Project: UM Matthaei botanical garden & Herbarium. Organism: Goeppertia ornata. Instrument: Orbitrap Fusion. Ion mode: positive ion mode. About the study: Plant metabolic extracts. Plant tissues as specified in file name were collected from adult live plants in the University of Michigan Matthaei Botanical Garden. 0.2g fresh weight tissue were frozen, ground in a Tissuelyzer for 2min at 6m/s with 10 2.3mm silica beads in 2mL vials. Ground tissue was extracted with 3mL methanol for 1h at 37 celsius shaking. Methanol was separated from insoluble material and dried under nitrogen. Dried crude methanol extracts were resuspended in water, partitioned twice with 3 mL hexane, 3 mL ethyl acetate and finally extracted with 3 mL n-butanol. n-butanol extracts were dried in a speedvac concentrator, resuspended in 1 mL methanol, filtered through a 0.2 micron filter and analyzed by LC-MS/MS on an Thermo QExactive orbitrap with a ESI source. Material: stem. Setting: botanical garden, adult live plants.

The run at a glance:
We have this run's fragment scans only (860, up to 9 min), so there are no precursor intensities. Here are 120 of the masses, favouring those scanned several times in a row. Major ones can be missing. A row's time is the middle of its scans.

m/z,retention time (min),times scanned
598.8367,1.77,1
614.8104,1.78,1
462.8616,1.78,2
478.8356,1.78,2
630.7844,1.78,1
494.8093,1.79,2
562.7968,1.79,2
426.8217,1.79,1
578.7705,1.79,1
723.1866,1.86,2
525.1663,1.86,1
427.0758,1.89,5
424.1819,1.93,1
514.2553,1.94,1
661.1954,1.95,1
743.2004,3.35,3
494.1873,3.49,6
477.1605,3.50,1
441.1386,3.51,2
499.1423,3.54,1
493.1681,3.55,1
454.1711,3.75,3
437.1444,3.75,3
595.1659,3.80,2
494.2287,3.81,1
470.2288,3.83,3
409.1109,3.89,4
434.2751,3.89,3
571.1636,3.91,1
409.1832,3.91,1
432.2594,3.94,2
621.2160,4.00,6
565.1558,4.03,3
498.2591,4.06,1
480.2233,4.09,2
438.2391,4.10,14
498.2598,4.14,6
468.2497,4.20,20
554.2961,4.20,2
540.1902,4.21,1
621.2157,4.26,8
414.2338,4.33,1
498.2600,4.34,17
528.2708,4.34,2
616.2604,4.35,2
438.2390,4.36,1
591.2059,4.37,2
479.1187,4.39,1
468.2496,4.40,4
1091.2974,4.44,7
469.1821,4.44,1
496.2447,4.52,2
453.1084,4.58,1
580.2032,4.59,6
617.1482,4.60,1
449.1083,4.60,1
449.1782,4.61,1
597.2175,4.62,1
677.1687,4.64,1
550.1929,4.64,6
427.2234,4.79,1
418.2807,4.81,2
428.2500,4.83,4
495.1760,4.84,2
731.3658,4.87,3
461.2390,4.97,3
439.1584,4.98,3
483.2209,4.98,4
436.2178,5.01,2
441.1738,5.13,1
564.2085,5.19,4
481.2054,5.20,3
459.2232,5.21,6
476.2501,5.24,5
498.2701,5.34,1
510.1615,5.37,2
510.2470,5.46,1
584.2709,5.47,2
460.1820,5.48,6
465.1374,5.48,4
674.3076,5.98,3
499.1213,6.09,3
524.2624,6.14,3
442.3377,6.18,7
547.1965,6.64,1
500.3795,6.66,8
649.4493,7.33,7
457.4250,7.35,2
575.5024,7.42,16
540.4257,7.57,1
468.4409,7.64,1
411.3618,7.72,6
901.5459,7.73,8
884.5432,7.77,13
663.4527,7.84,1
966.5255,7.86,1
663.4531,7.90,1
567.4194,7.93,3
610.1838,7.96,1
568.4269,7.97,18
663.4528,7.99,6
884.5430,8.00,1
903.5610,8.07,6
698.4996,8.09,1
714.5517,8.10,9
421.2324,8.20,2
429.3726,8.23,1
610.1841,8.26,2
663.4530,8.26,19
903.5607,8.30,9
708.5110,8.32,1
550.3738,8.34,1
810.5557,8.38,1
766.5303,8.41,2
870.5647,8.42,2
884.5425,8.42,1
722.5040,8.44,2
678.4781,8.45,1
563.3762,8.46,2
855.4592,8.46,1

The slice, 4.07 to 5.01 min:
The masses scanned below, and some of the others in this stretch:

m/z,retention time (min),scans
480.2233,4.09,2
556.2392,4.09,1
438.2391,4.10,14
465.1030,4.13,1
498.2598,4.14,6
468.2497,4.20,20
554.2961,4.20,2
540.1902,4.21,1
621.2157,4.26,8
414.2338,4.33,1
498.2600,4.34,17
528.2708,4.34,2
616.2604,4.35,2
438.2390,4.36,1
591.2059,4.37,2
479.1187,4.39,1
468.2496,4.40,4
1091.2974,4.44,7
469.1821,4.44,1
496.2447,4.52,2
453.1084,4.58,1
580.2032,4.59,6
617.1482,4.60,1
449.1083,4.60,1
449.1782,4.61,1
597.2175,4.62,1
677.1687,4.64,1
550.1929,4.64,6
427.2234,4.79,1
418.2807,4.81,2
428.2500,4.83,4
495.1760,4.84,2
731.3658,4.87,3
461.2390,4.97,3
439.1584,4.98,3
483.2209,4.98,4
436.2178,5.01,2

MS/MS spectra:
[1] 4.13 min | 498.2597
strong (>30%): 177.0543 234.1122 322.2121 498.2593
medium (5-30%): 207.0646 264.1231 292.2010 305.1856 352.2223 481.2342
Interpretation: Di-feruloyl-spermidine, COc1cc(C=CC(=O)NCCCCNCCCNC(=O)C=Cc2ccc(O)c(OC)c2)ccc1O or a close isomer (C27H35N3O6, [M+H]+). Class: Phenols.
Structure candidates for C27H35N3O6 [M+H]+, most likely first:
0.41 Di-feruloyl-spermidine, COc1cc(C=CC(=O)NCCCCNCCCNC(=O)C=Cc2ccc(O)c(OC)c2)ccc1O
0.14 COc1cc(C=CC(=O)NCCCN(CCCCN)C(=O)C=Cc2ccc(O)c(OC)c2)ccc1O
0.10 COc1cc(C=CC(=O)NCCCCN(CCCN)C(=O)C=Cc2ccc(O)c(OC)c2)ccc1O
0.35 none of these
Peak formulas, by exact mass:
498.2593 precursor
481.2342 C27H33N2O6+ (loss of NH3)
352.2223 C18H30N3O4+
322.2121 C17H28N3O3+
305.1856 C17H25N2O3+
292.2010 C16H26N3O2+
264.1231 C14H18NO4+
234.1122 C13H16NO3+
207.0646 C11H11O4+
177.0543 C10H9O3+

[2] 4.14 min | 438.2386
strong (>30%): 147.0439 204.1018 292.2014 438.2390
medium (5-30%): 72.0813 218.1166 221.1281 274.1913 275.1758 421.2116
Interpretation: Ion formula C25H32N3O4+; adduct and structure open.
Peak formulas, by exact mass:
438.2390 precursor
421.2116 C25H29N2O4+ (loss of NH3)
292.2014 C16H26N3O2+
275.1758 C16H23N2O2+
274.1913 C16H24N3O+
221.1281 C12H17N2O2+
218.1166 C13H16NO2+
204.1018 C12H14NO2+
147.0439 C9H7O2+
72.0813 C4H10N+

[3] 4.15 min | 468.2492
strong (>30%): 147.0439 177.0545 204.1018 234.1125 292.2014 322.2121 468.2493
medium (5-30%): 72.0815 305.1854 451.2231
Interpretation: Ion formula C26H34N3O5+; adduct and structure open.
Peak formulas, by exact mass:
468.2493 precursor
451.2231 C26H31N2O5+ (loss of NH3)
322.2121 C17H28N3O3+
305.1854 C17H25N2O3+
292.2014 C16H26N3O2+
234.1125 C13H16NO3+
204.1018 C12H14NO2+
177.0545 C10H9O3+
147.0439 C9H7O2+
72.0815 C4H10N+

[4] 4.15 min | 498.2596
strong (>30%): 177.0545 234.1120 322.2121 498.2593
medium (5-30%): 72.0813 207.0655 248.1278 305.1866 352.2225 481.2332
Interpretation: Ion formula C27H36N3O6+; adduct and structure open.
Peak formulas, by exact mass:
498.2593 precursor
481.2332 C27H33N2O6+ (loss of NH3)
352.2225 C18H30N3O4+
322.2121 C17H28N3O3+
305.1866 C17H25N2O3+
248.1278 C14H18NO3+
234.1120 C13H16NO3+
207.0655 C11H11O4+
177.0545 C10H9O3+
72.0813 C4H10N+

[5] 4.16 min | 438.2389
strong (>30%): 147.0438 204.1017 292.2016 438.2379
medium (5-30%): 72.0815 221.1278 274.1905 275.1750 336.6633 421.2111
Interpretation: Ion formula C25H32N3O4+; adduct and structure open.
Peak formulas, by exact mass:
438.2379 precursor
421.2111 C25H29N2O4+ (loss of NH3)
292.2016 C16H26N3O2+
275.1750 C16H23N2O2+
274.1905 C16H24N3O+
221.1278 C12H17N2O2+
204.1017 C12H14NO2+
147.0438 C9H7O2+
72.0815 C4H10N+

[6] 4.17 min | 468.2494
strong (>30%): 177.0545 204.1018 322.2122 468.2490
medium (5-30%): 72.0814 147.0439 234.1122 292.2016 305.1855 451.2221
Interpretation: Ion formula C26H34N3O5+; adduct and structure open.
Peak formulas, by exact mass:
468.2490 precursor
451.2221 C26H31N2O5+ (loss of NH3)
322.2122 C17H28N3O3+
305.1855 C17H25N2O3+
292.2016 C16H26N3O2+
234.1122 C13H16NO3+
204.1018 C12H14NO2+
177.0545 C10H9O3+
147.0439 C9H7O2+
72.0814 C4H10N+

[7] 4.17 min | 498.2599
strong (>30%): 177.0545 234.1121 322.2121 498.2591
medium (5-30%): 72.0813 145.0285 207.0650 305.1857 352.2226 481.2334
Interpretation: Di-feruloyl-spermidine, COc1cc(C=CC(=O)NCCCCNCCCNC(=O)C=Cc2ccc(O)c(OC)c2)ccc1O or a close isomer (C27H35N3O6, [M+H]+). Class: Phenols.
Structure candidates for C27H35N3O6 [M+H]+, most likely first:
0.41 Di-feruloyl-spermidine, COc1cc(C=CC(=O)NCCCCNCCCNC(=O)C=Cc2ccc(O)c(OC)c2)ccc1O
0.14 COc1cc(C=CC(=O)NCCCN(CCCCN)C(=O)C=Cc2ccc(O)c(OC)c2)ccc1O
0.10 COc1cc(C=CC(=O)NCCCCN(CCCN)C(=O)C=Cc2ccc(O)c(OC)c2)ccc1O
0.35 none of these
Peak formulas, by exact mass:
498.2591 precursor
481.2334 C27H33N2O6+ (loss of NH3)
352.2226 C18H30N3O4+
322.2121 C17H28N3O3+
305.1857 C17H25N2O3+
234.1121 C13H16NO3+
207.0650 C11H11O4+
177.0545 C10H9O3+
145.0285 C9H5O2+
72.0813 C4H10N+

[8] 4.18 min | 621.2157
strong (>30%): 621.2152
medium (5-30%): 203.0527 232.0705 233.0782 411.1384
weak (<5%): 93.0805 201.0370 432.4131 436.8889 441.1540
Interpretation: C28H38NaO14+; most likely C28H38O14 as [M+Na]+. No structure assigned.
Structure candidates for C28H38O14 [M+Na]+, most likely first:
0.49 COc1cc(C(OC2OC(CO)C(O)C(O)C2O)C(CO)Oc2c(OC)cc(C=CCO)cc2OC)cc(OC)c1O
0.10 COc1cc(C(O)C(COC2OC(CO)C(O)C(O)C2O)Oc2c(OC)cc(CC=CO)cc2OC)cc(OC)c1O
0.04 COc1cc(C(O)C(COC2C(O)OC(CO)C(O)C2O)Oc2c(OC)cc(C=CCO)cc2OC)cc(OC)c1O
0.37 none of these
Peak formulas, by exact mass:
621.2152 precursor
441.1540 C22H26NaO8+
233.0782 C11H14NaO4+
232.0705 C11H13NaO4+•
203.0527 C6H12NaO6+
201.0370 C6H10NaO6+

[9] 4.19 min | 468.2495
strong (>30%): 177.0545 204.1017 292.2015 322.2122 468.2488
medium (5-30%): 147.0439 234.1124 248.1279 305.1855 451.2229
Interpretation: Ion formula C26H34N3O5+; adduct and structure open.
Peak formulas, by exact mass:
468.2488 precursor
451.2229 C26H31N2O5+ (loss of NH3)
322.2122 C17H28N3O3+
305.1855 C17H25N2O3+
292.2015 C16H26N3O2+
248.1279 C14H18NO3+
234.1124 C13H16NO3+
204.1017 C12H14NO2+
177.0545 C10H9O3+
147.0439 C9H7O2+

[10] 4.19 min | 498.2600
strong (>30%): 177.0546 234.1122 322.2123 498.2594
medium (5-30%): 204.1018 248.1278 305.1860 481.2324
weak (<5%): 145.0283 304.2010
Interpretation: Ion formula C27H36N3O6+; adduct and structure open. Class: Phenols.
Peak formulas, by exact mass:
498.2594 precursor
481.2324 C27H33N2O6+ (loss of NH3)
322.2123 C17H28N3O3+
305.1860 C17H25N2O3+
304.2010 C17H26N3O2+
248.1278 C14H18NO3+
234.1122 C13H16NO3+
204.1018 C12H14NO2+
177.0546 C10H9O3+
145.0283 C9H5O2+

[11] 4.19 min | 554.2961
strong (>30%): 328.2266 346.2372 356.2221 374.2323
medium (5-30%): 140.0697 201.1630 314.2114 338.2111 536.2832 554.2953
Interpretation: Ion formula C28H44NO10+; adduct and structure open.
Peak formulas, by exact mass:
554.2953 precursor
536.2832 C28H42NO9+ (loss of H2O)
374.2323 C22H32NO4+
356.2221 C22H30NO3+
346.2372 C21H32NO3+
328.2266 C21H30NO2+
314.2114 C20H28NO2+
201.1630 C15H21+
140.0697 C7H10NO2+

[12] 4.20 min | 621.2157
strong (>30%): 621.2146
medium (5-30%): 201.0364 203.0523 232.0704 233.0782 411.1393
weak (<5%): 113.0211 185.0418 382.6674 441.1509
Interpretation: C28H38NaO14+; most likely C28H38O14 as [M+Na]+. No structure assigned.
Structure candidates for C28H38O14 [M+Na]+, most likely first:
0.49 COc1cc(C(OC2OC(CO)C(O)C(O)C2O)C(CO)Oc2c(OC)cc(C=CCO)cc2OC)cc(OC)c1O
0.10 COc1cc(C(O)C(COC2OC(CO)C(O)C(O)C2O)Oc2c(OC)cc(CC=CO)cc2OC)cc(OC)c1O
0.04 COc1cc(C(O)C(COC2C(O)OC(CO)C(O)C2O)Oc2c(OC)cc(C=CCO)cc2OC)cc(OC)c1O
0.37 none of these
Peak formulas, by exact mass:
621.2146 precursor
441.1509 C22H26NaO8+
233.0782 C11H14NaO4+
232.0704 C11H13NaO4+•
203.0523 C6H12NaO6+
201.0364 C6H10NaO6+
185.0418 C6H10NaO5+
113.0211 C3H6NaO3+

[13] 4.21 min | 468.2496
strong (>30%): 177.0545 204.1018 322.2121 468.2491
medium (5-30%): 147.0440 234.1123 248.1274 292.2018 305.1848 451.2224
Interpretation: Ion formula C26H34N3O5+; adduct and structure open.
Peak formulas, by exact mass:
468.2491 precursor
451.2224 C26H31N2O5+ (loss of NH3)
322.2121 C17H28N3O3+
305.1848 C17H25N2O3+
292.2018 C16H26N3O2+
248.1274 C14H18NO3+
234.1123 C13H16NO3+
204.1018 C12H14NO2+
177.0545 C10H9O3+
147.0440 C9H7O2+

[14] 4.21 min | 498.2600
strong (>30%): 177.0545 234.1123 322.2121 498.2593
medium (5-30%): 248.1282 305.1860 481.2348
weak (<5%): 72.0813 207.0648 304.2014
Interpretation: Ion formula C27H36N3O6+; adduct and structure open. Class: Phenols.
Peak formulas, by exact mass:
498.2593 precursor
481.2348 C27H33N2O6+ (loss of NH3)
322.2121 C17H28N3O3+
305.1860 C17H25N2O3+
304.2014 C17H26N3O2+
248.1282 C14H18NO3+
234.1123 C13H16NO3+
207.0648 C11H11O4+
177.0545 C10H9O3+
72.0813 C4H10N+

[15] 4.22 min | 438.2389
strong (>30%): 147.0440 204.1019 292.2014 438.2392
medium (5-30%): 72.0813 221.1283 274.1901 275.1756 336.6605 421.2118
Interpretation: Ion formula C25H32N3O4+; adduct and structure open.
Peak formulas, by exact mass:
438.2392 precursor
421.2118 C25H29N2O4+ (loss of NH3)
292.2014 C16H26N3O2+
275.1756 C16H23N2O2+
221.1283 C12H17N2O2+
204.1019 C12H14NO2+
147.0440 C9H7O2+
72.0813 C4H10N+

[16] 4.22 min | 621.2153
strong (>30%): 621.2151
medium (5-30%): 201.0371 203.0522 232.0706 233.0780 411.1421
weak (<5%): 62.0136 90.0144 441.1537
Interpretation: C28H38NaO14+; most likely C28H38O14 as [M+Na]+. No structure assigned.
Structure candidates for C28H38O14 [M+Na]+, most likely first:
0.49 COc1cc(C(OC2OC(CO)C(O)C(O)C2O)C(CO)Oc2c(OC)cc(C=CCO)cc2OC)cc(OC)c1O
0.10 COc1cc(C(O)C(COC2OC(CO)C(O)C(O)C2O)Oc2c(OC)cc(CC=CO)cc2OC)cc(OC)c1O
0.04 COc1cc(C(O)C(COC2C(O)OC(CO)C(O)C2O)Oc2c(OC)cc(C=CCO)cc2OC)cc(OC)c1O
0.37 none of these
Peak formulas, by exact mass:
621.2151 precursor
441.1537 C22H26NaO8+
411.1421 C21H24NaO7+
233.0780 C11H14NaO4+
232.0706 C11H13NaO4+•
203.0522 C6H12NaO6+
201.0371 C6H10NaO6+

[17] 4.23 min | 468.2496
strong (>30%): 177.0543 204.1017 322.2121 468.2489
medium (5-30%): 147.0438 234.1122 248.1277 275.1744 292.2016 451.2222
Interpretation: Ion formula C26H34N3O5+; adduct and structure open.
Peak formulas, by exact mass:
468.2489 precursor
451.2222 C26H31N2O5+ (loss of NH3)
322.2121 C17H28N3O3+
292.2016 C16H26N3O2+
275.1744 C16H23N2O2+
248.1277 C14H18NO3+
234.1122 C13H16NO3+
204.1017 C12H14NO2+
177.0543 C10H9O3+
147.0438 C9H7O2+

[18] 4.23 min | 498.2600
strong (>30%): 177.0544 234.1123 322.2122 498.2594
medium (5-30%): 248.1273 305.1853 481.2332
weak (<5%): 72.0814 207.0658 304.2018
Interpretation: Ion formula C27H36N3O6+; adduct and structure open. Class: Phenols.
Peak formulas, by exact mass:
498.2594 precursor
481.2332 C27H33N2O6+ (loss of NH3)
322.2122 C17H28N3O3+
305.1853 C17H25N2O3+
304.2018 C17H26N3O2+
248.1273 C14H18NO3+
234.1123 C13H16NO3+
207.0658 C11H11O4+
177.0544 C10H9O3+
72.0814 C4H10N+

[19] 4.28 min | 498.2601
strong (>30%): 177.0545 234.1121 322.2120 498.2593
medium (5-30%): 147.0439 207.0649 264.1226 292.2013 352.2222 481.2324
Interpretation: C27H36N3O6+; most likely C27H35N3O6 as [M+H]+. No structure assigned.
Structure candidates for C27H35N3O6 [M+H]+, most likely first:
0.15 Di-feruloyl-spermidine, COc1cc(C=CC(=O)NCCCCNCCCNC(=O)C=Cc2ccc(O)c(OC)c2)ccc1O
0.09 COc1cc(C=CC(=O)NCCCCN(CCCN)C(=O)C=Cc2ccc(O)c(OC)c2)ccc1O
0.08 COc1cc(C=CC(=O)NCCCN(CCCCN)C(=O)C=Cc2ccc(O)c(OC)c2)ccc1O
0.68 none of these
Peak formulas, by exact mass:
498.2593 precursor
481.2324 C27H33N2O6+ (loss of NH3)
352.2222 C18H30N3O4+
322.2120 C17H28N3O3+
292.2013 C16H26N3O2+
264.1226 C14H18NO4+
234.1121 C13H16NO3+
207.0649 C11H11O4+
177.0545 C10H9O3+
147.0439 C9H7O2+

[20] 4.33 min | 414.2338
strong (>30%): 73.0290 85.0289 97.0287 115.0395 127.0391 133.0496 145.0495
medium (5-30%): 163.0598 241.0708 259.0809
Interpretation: [M+NH4]+ of C17H32O10; a weak lead is hexyl 6-O-pentopyranosylhexopyranoside, CCCCCCOC1OC(COC2OCC(O)C(O)C2O)C(O)C(O)C1O or something close to it. Class: Fatty Acyls.
Structure candidates for C17H32O10 [M+NH4]+, most likely first:
0.42 hexyl 6-O-pentopyranosylhexopyranoside, CCCCCCOC1OC(COC2OCC(O)C(O)C2O)C(O)C(O)C1O
0.09 1-Hexanol arabinosylglucoside, CCCCCCOC1OC(COC2OC(CO)C(O)C2O)C(O)C(O)C1O
0.49 none of these
Peak formulas, by exact mass:
163.0598 C6H11O5+
145.0495 C6H9O4+
133.0496 C5H9O4+
127.0391 C6H7O3+
115.0395 C5H7O3+
97.0287 C5H5O2+
85.0289 C4H5O2+
73.0290 C3H5O2+

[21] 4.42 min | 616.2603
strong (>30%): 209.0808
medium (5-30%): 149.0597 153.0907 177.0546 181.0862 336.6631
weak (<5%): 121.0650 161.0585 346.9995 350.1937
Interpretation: [M+NH4]+ of C28H38O14; a weak lead is COc1cc(C=CCO)cc(OC)c1OC(CO)C(O)c1cc(OC)c(OC2OC(CO)C(O)C(O)C2O)c(OC)c1 or something close to it. Class: Lignan glycosides.
Structure candidates for C28H38O14 [M+NH4]+, most likely first:
0.11 COc1cc(C=CCO)cc(OC)c1OC(CO)C(O)c1cc(OC)c(OC2OC(CO)C(O)C(O)C2O)c(OC)c1
0.09 COc1cc(C(O)C(COC2OC(CO)C(O)C(O)C2O)Oc2c(OC)cc(C=CCO)cc2OC)cc(OC)c1O
0.04 COc1cc(C(O)C(CO)Oc2c(OC)cc(C=CCOC3OC(CO)C(O)C(O)C3O)cc2OC)cc(OC)c1O
0.03 COc1cc(C(O)C(COC2C(O)OC(CO)C(O)C2O)Oc2c(OC)cc(C=CCO)cc2OC)cc(OC)c1O
0.73 none of these
Peak formulas, by exact mass:
209.0808 C11H13O4+
181.0862 C10H13O3+
177.0546 C10H9O3+
153.0907 C9H13O2+
149.0597 C9H9O2+

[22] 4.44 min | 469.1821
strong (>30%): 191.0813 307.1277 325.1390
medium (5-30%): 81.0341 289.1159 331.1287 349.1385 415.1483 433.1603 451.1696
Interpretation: Tentative composition C21H29N2O10+.
Peak formulas, by exact mass:
451.1696 C21H27N2O9+ (loss of H2O)
433.1603 C21H25N2O8+ (loss of 2 H2O)
349.1385 C17H21N2O6+
331.1287 C17H19N2O5+
325.1390 C15H21N2O6+
307.1277 C15H19N2O5+
289.1159 C12H19NO7+•
191.0813 C10H11N2O2+
81.0341 C5H5O+

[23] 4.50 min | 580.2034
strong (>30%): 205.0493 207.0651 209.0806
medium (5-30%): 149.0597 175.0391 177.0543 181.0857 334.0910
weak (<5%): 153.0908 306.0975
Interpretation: Tentative composition C27H34NO13+.
Peak formulas, by exact mass:
334.0910 C16H16NO7+
306.0975 C15H16NO6+
209.0806 C11H13O4+
207.0651 C11H11O4+
205.0493 C11H9O4+
181.0857 C10H13O3+
177.0543 C10H9O3+
175.0391 C10H7O3+
153.0908 C9H13O2+
149.0597 C9H9O2+

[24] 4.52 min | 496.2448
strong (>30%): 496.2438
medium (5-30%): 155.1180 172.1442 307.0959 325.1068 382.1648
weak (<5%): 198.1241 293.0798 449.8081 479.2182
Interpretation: C27H34N3O6+; most likely C27H33N3O6 as [M+H]+. No structure assigned.
Structure candidates for C27H33N3O6 [M+H]+, most likely first:
0.15 COc1cc2cc(OC)c1C=CC(=O)NCCCCNCCCNC(=O)C=Cc1ccc(O)c(c1)O2
0.13 COc1ccc2cc1Oc1cc(cc(OC)c1O)C=CC(=O)NCCCCNCCCNC(=O)C=C2
0.04 COc1c2ccc(c1OC)Oc1cc(ccc1O)C=CC(=O)NCCCNCCCCNC(=O)C=C2
0.68 none of these
Peak formulas, by exact mass:
496.2438 precursor
479.2182 C27H31N2O6+ (loss of NH3)
382.1648 C22H24NO5+
325.1068 C19H17O5+
307.0959 C19H15O4+
198.1241 C9H16N3O2+
172.1442 C8H18N3O+
155.1180 C8H15N2O+

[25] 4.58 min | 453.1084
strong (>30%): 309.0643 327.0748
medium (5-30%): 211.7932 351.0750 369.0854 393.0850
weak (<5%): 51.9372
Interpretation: Ranked ion formulas (unconfirmed): C17H25O12S+, score 0.21.

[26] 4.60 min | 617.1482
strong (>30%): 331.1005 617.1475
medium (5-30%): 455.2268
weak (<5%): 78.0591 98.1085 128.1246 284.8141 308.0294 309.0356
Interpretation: [M+Na]+ of C27H30O15; probably kaempferol-3-O-rutinoside, CC1OC(OCC2OC(Oc3c(-c4ccc(O)cc4)oc4cc(O)cc(O)c4c3=O)C(O)C(O)C2O)C(O)C(O)C1O or a near isomer. Class: Flavonoids.
Peak formulas, by exact mass:
617.1475 precursor
331.1005 C12H20NaO9+
309.0356 C15H10NaO6+
308.0294 C15H9NaO6+•

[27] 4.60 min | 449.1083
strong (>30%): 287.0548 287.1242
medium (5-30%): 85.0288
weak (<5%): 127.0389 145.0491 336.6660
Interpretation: Ion formula C21H21O11+; adduct and structure open. Class: Flavonoids.
Peak formulas, by exact mass:
287.0548 C15H11O6+
85.0288 C4H5O2+

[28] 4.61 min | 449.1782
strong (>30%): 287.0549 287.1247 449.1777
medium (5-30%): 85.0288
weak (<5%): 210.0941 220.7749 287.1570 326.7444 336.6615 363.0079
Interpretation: Tentative composition C21H30NaO9+. A better scan would help confirm this.

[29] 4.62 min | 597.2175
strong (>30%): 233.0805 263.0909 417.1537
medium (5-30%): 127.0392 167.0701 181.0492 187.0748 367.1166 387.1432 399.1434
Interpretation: [M+H]+ of C28H36O14; a weak lead is COc1cc(C(=O)C2COC(c3cc(OC)c(OC4OC(CO)C(O)C(O)C4O)c(OC)c3)C2CO)cc(OC)c1O or something close to it. Class: Lignan glycosides.
Peak formulas, by exact mass:
417.1537 C22H25O8+
399.1434 C22H23O7+
387.1432 C21H23O7+
263.0909 C14H15O5+
233.0805 C13H13O4+
187.0748 C12H11O2+
181.0492 C9H9O4+
167.0701 C9H11O3+
127.0392 C6H7O3+

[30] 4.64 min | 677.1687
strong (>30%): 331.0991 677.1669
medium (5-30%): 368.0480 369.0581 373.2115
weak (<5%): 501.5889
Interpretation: [M+Na]+ of C29H34O17; a weak lead is Monoxerutin, CC1OC(OCC2OC(Oc3c(-c4ccc(O)c(O)c4)oc4cc(OCCO)cc(O)c4c3=O)C(O)C(O)C2O)C(O)C(O)C1O or something close to it. Class: Flavonoids.
Structure candidates for C29H34O17 [M+Na]+, most likely first:
0.37 Monoxerutin, CC1OC(OCC2OC(Oc3c(-c4ccc(O)c(O)c4)oc4cc(OCCO)cc(O)c4c3=O)C(O)C(O)C2O)C(O)C(O)C1O
0.10 CC1OC(OCC2OC(Oc3c(-c4ccc(OCCO)c(O)c4)oc4cc(O)cc(O)c4c3=O)C(O)C(O)C2O)C(O)C(O)C1O
0.08 CC1OC(OCC2OC(Oc3c(-c4ccc(O)c(OCCO)c4)oc4cc(O)cc(O)c4c3=O)C(O)C(O)C2O)C(O)C(O)C1O
0.07 COc1cc(-c2oc3cc(O)cc(O)c3c(=O)c2OC2OC(COC3OC(C)C(O)C(O)C3O)C(O)C(O)C2O)cc(OC)c1O
0.38 none of these
Peak formulas, by exact mass:
677.1669 precursor
369.0581 C17H14NaO8+
331.0991 C12H20NaO9+

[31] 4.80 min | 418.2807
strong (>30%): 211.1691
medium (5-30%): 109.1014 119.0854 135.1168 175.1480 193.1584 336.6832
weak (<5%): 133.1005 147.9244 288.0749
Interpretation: C21H40NO7+; most likely C21H36O7 as [M+NH4]+. No structure assigned.
Peak formulas, by exact mass:
211.1691 C13H23O2+
193.1584 C13H21O+
175.1480 C13H19+
135.1168 C10H15+
119.0854 C9H11+
109.1014 C8H13+

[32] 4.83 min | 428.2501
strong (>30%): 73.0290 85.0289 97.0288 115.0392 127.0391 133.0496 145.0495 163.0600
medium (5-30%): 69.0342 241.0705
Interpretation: C18H38NO10+; most likely C18H34O10 as [M+NH4]+. No structure assigned. Class: Fatty Acyls.
Structure candidates for C18H34O10 [M+NH4]+, most likely first:
0.20 CCCCCCCOC1OC(COC2OCC(O)C(O)C2O)C(O)C(O)C1O (in silico)
0.80 none of these
Peak formulas, by exact mass:
163.0600 C6H11O5+
145.0495 C6H9O4+
133.0496 C5H9O4+
127.0391 C6H7O3+
115.0392 C5H7O3+
97.0288 C5H5O2+
85.0289 C4H5O2+
73.0290 C3H5O2+
69.0342 C4H5O+

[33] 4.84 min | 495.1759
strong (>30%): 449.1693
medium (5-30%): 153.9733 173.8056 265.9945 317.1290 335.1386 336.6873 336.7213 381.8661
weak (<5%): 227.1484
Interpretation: Precursor loses CH2O2 to 449.1693. Ranked ion formulas (unconfirmed): C26H27N2O8+, score 0.86. If right, neutral C26H26N2O8, [M+H]+. Under C26H27N2O8+: assigned product ions: 449.1693 C25H25N2O6+, 335.1386 C20H19N2O3+, 317.1290 C20H17N2O2+.

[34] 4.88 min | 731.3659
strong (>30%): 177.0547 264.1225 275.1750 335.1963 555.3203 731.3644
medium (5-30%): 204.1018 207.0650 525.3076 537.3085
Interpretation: C40H51N4O9+; most likely C40H50N4O9 as [M+H]+. No structure assigned. Class: Cinnamic acids and derivatives. A better scan would help confirm this.
Structure candidates for C40H50N4O9 [M+H]+, most likely first:
0.17 COc1cc(C=CC(=O)NCCCNCCCCN(CCCNC(=O)C=Cc2ccc(O)c(OC)c2)C(=O)C=Cc2ccc(O)c(OC)c2)ccc1O (in silico)
0.83 none of these
Peak formulas, by exact mass:
731.3644 precursor
335.1963 C18H27N2O4+
275.1750 C16H23N2O2+
264.1225 C14H18NO4+
207.0650 C11H11O4+
204.1018 C12H14NO2+
177.0547 C10H9O3+

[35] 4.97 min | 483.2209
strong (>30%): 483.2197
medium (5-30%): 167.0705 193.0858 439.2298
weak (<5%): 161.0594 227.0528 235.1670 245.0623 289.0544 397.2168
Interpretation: C22H36NaO10+; most likely C22H36O10 as [M+Na]+. No structure assigned.
Peak formulas, by exact mass:
483.2197 precursor
439.2298 C21H36NaO8+ (loss of CO2)
235.1670 C13H24NaO2+
193.0858 C11H13O3+
167.0705 C9H11O3+
161.0594 C10H9O2+

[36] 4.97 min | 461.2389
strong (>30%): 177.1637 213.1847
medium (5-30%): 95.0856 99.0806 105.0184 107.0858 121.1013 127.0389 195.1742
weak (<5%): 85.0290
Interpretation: Elutes with scan 35, and together they fit one molecule, C22H36O10, as [M+Na]+ there and [M+H]+ here. The ion is then C22H37O10+.
Peak formulas, by exact mass:
213.1847 C13H25O2+
195.1742 C13H23O+
177.1637 C13H21+
127.0389 C6H7O3+
121.1013 C9H13+
107.0858 C8H11+
105.0184 C3H5O4+
99.0806 C6H11O+
95.0856 C7H11+
85.0290 C4H5O2+

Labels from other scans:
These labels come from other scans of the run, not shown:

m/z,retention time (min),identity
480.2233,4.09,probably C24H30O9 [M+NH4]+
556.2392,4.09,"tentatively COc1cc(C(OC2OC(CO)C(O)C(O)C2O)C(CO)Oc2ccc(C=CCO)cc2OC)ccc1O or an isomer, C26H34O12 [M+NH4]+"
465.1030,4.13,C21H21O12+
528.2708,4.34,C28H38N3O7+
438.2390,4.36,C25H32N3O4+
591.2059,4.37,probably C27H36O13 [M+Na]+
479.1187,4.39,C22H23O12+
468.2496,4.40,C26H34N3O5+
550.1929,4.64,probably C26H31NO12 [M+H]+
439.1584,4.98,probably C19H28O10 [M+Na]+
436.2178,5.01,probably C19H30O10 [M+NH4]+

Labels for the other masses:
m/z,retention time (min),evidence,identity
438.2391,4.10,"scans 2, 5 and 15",C25H32N3O4+
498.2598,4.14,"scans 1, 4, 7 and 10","Di-feruloyl-spermidine or an isomer, C27H35N3O6 [M+H]+"
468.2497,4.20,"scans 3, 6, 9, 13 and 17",C26H34N3O5+
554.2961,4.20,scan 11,C28H44NO10+
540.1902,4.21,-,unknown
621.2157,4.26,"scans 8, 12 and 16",probably C28H38O14 [M+Na]+
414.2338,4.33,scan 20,"tentatively hexyl 6-O-pentopyranosylhexopyranoside or an isomer, C17H32O10 [M+NH4]+"
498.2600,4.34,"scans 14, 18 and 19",probably C27H35N3O6 [M+H]+
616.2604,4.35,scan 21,"tentatively COc1cc(C=CCO)cc(OC)c1OC(CO)C(O)c1cc(OC)c(OC2OC(CO)C(O)C(O)C2O)c(OC)c1 or an isomer, C28H38O14 [M+NH4]+"
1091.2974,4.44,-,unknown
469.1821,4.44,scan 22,tentatively C21H29N2O10+
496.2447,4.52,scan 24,probably C27H33N3O6 [M+H]+
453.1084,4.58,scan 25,unknown
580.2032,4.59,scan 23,tentatively C27H34NO13+
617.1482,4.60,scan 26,"likely kaempferol-3-O-rutinoside or an isomer, C27H30O15 [M+Na]+"
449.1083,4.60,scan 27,C21H21O11+
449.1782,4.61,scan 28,tentatively C21H30NaO9+
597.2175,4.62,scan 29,"tentatively COc1cc(C(=O)C2COC(c3cc(OC)c(OC4OC(CO)C(O)C(O)C4O)c(OC)c3)C2CO)cc(OC)c1O or an isomer, C28H36O14 [M+H]+"
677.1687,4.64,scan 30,"tentatively Monoxerutin or an isomer, C29H34O17 [M+Na]+"
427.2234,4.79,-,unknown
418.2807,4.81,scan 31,probably C21H36O7 [M+NH4]+
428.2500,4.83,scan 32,probably C18H34O10 [M+NH4]+
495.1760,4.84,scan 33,unknown
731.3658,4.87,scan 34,probably C40H50N4O9 [M+H]+
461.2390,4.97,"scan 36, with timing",probably [M+H]+ of the molecule that gives 483.2209 (C22H36O10)
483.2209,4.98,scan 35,probably C22H36O10 [M+Na]+

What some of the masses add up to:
- At 4.98 min, 2 masses probably come from one molecule, C22H36O10: 483.2209 [M+Na]+ and 461.2390 [M+H]+.